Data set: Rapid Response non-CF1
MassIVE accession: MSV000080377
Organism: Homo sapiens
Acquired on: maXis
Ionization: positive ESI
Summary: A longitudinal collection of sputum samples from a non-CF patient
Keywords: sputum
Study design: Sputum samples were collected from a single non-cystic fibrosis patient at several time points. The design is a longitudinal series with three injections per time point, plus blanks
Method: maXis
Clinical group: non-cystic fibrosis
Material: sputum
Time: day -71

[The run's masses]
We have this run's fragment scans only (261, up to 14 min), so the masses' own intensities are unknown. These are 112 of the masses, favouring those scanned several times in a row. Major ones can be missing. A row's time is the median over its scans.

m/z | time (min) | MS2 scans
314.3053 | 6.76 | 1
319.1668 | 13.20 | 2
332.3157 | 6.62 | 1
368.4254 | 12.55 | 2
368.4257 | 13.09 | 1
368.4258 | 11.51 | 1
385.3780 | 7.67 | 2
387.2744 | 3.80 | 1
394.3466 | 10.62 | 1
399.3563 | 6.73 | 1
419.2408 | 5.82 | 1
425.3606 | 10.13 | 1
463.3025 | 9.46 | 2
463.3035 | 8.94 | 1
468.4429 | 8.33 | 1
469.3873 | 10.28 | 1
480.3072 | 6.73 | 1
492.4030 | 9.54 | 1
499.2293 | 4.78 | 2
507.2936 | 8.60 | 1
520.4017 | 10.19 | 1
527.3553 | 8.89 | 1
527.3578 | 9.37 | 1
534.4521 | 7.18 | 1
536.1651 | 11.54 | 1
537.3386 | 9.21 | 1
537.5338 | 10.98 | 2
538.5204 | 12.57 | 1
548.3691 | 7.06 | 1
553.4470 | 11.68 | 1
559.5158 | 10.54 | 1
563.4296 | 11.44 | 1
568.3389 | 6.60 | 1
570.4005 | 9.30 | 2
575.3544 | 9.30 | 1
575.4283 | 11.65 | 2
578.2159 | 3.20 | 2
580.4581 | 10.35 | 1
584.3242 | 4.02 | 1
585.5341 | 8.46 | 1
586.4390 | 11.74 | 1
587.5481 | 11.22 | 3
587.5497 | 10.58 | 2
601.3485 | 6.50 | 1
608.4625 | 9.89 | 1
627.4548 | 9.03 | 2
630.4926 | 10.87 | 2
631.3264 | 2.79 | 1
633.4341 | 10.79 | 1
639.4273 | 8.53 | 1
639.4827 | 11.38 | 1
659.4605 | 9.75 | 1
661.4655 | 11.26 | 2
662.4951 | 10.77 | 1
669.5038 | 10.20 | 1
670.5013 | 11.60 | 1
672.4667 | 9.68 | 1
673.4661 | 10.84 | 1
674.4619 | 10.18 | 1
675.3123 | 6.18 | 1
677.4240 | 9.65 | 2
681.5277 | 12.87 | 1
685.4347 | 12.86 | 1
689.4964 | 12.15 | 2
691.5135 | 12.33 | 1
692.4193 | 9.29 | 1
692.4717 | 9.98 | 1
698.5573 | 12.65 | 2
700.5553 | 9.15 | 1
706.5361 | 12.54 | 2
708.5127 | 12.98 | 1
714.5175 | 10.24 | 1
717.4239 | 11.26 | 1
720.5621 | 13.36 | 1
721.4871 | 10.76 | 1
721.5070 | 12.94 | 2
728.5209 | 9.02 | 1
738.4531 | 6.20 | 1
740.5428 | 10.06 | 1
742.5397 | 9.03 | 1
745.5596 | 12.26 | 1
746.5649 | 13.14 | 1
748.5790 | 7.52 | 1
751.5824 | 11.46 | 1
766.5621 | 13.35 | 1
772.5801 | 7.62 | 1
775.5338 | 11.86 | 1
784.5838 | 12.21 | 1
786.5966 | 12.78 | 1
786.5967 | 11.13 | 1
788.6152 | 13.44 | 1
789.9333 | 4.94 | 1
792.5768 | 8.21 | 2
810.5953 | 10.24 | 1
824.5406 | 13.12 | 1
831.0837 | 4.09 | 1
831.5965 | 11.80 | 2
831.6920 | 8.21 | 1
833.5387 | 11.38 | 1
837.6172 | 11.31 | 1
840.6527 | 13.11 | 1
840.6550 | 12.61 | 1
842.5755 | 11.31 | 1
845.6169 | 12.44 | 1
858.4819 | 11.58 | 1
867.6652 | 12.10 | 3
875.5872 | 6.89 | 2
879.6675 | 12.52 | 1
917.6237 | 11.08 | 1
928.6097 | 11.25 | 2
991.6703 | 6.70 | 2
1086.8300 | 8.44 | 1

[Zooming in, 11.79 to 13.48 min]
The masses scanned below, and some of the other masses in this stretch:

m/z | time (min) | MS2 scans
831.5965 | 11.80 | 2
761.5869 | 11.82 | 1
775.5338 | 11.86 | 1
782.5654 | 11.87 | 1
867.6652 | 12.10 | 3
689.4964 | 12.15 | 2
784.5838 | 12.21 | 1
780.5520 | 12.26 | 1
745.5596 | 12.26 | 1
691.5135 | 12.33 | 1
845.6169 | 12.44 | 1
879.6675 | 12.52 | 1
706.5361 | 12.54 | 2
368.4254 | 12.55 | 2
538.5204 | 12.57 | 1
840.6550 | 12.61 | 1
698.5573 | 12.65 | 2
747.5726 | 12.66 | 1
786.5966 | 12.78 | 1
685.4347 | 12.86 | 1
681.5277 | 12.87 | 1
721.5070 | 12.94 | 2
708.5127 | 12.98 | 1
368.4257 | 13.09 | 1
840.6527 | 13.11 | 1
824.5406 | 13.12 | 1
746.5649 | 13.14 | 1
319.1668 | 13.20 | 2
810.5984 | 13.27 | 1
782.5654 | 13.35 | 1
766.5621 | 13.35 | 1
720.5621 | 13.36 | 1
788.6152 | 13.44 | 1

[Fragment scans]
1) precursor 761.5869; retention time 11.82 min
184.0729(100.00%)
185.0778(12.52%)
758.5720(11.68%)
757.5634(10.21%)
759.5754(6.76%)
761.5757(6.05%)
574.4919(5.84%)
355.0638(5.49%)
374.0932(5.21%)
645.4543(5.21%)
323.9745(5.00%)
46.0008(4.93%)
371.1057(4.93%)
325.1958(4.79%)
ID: Ion formula probably C41H82N2O8P+.

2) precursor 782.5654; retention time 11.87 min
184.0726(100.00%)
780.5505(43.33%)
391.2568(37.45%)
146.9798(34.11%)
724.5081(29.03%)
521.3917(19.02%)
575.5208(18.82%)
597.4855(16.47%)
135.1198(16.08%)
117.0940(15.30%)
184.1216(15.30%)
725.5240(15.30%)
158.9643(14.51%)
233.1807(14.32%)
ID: Tentatively the lipid PC 36:4 (C44H80NO8P, [M+H]+).

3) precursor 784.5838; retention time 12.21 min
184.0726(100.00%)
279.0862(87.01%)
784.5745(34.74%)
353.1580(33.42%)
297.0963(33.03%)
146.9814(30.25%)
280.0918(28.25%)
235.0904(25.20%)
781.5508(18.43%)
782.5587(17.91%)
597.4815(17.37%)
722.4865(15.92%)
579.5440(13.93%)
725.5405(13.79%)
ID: Ion C44H83NO8P+, likely [M+H]+ of C44H82NO8P; structure open.

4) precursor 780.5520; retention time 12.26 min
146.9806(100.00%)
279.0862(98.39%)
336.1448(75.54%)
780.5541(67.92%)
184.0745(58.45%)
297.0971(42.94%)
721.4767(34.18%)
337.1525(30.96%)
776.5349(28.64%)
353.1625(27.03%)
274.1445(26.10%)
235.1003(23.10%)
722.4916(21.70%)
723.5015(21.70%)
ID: Ion formula probably C44H79NO8P+.

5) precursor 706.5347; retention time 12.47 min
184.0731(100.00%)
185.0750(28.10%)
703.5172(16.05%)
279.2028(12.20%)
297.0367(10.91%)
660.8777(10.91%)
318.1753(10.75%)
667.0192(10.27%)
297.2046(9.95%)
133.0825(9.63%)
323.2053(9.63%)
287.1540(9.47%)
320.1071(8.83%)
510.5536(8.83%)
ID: Likely the lipid PC 30:0 (C38H76NO8P, [M+H]+). Estimated probability 0.74.
Fragment ions: 297.2046: C17H29O4+

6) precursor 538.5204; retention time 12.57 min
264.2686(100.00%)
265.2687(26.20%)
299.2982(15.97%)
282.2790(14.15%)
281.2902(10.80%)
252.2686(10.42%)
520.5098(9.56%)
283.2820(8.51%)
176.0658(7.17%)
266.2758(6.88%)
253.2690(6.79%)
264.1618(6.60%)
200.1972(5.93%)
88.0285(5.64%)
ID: Likely the lipid Cer 34:1;O2 (C34H67NO3, [M+H]+). Estimated probability 0.90.
Fragment ions: 520.5098: C34H66NO2+ loss of H2O; 282.2790: C18H36NO+; 264.2686: C18H34N+; 252.2686: C17H34N+

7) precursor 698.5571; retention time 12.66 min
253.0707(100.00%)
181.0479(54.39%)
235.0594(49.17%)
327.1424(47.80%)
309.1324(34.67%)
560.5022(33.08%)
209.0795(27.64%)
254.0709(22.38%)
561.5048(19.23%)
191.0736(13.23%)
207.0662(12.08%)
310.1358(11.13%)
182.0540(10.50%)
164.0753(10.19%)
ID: Ion formula probably C40H76NO8+. Estimated probability 0.69.
Fragment ions: 561.5048: C33H69O6+ loss of C7H7NO2; 560.5022: C36H66NO3+ loss of C4H10O5; 327.1424: C16H23O7+; 309.1324: C16H21O6+; 253.0707: C12H13O6+; 235.0594: C12H11O5+; 209.0795: C11H13O4+; 191.0736: C14H9N+•

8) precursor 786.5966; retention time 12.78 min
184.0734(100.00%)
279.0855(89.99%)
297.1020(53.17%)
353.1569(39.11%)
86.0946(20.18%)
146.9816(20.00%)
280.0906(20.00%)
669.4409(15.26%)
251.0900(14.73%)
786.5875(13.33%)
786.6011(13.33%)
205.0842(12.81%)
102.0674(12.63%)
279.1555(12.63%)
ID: Ion formula probably C44H85NO8P+.

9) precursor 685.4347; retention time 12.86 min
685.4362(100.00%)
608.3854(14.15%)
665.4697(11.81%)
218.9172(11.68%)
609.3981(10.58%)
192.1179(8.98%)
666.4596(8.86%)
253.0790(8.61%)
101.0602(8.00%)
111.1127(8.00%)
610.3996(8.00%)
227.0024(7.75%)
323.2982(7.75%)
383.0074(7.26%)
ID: Ion formula probably C42H63NaO4P+. This ion alone may not settle the call.

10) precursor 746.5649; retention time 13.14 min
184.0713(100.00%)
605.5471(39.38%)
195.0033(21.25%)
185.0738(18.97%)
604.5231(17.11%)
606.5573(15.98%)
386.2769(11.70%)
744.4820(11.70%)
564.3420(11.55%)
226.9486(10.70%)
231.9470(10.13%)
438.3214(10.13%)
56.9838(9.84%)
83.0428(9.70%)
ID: Ion formula probably C41H81NO8P+.

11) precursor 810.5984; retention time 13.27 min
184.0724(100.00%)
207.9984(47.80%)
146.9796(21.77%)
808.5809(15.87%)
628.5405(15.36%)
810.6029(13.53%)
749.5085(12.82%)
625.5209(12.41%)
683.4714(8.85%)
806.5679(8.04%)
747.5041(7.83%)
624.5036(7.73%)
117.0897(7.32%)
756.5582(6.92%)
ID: Likely the lipid PC 38:4 (C46H84NO8P, [M+H]+). Estimated probability 0.74.

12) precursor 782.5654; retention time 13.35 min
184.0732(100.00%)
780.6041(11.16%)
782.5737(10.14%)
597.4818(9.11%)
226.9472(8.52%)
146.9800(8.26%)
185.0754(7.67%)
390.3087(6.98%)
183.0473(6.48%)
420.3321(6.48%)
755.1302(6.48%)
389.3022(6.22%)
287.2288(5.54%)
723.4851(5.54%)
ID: Ion C44H81NO8P+, likely [M]+ of C44H81NO8P; structure open. Estimated probability 0.90. Likely class: Glycerophospholipids.
Fragment ions: 782.5737: C44H81NO8P+ (precursor); 597.4818: C32H70O7P+ loss of C12H11NO; 389.3022: C25H41O3+

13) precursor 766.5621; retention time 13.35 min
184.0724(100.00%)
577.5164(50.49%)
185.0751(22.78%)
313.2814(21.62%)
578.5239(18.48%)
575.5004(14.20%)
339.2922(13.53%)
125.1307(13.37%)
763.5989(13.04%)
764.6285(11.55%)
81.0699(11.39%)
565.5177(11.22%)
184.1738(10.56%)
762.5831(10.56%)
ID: Ion formula probably C40H81NO10P+. Estimated probability 0.57.
Fragment ions: 578.5239: C33H73NO4P+ loss of C7H8O6; 577.5164: C37H69O4+; 575.5004: C37H67O4+; 565.5177: C36H69O4+; 339.2922: C24H37N+•; 81.0699: C6H9+

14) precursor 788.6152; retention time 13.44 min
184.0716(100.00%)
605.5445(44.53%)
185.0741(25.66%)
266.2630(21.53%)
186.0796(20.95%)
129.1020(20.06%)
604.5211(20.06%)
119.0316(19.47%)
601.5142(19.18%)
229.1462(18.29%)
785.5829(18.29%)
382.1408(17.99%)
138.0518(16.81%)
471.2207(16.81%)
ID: Ion formula probably C44H87NO8P+.

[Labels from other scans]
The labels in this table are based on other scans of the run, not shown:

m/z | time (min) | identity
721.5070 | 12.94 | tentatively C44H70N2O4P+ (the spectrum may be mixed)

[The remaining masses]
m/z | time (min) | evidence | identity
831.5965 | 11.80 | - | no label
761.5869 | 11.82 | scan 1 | tentatively C41H82N2O8P+
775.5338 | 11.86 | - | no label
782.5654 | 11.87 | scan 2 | tentatively PC 36:4, C44H80NO8P [M+H]+
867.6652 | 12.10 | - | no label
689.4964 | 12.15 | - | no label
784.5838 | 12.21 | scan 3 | probably C44H82NO8P [M+H]+
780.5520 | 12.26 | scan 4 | tentatively C44H79NO8P+
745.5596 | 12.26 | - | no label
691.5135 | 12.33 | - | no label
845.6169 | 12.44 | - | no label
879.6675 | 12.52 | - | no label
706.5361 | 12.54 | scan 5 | likely PC 30:0, C38H76NO8P [M+H]+
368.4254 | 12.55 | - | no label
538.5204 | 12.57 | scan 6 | likely Cer 34:1;O2, C34H67NO3 [M+H]+
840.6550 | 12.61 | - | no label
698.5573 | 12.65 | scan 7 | tentatively C40H76NO8+
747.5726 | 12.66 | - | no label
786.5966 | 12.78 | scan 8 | tentatively C44H85NO8P+
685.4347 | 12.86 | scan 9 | tentatively C42H63NaO4P+
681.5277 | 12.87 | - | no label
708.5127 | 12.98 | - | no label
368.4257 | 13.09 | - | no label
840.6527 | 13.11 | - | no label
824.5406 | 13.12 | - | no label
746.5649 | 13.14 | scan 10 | tentatively C41H81NO8P+
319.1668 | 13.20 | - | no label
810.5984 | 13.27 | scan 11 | likely PC 38:4, C46H84NO8P [M+H]+
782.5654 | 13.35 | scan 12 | probably C44H81NO8P [M]+
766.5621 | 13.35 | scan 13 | tentatively C40H81NO10P+
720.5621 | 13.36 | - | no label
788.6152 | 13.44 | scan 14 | tentatively C44H87NO8P+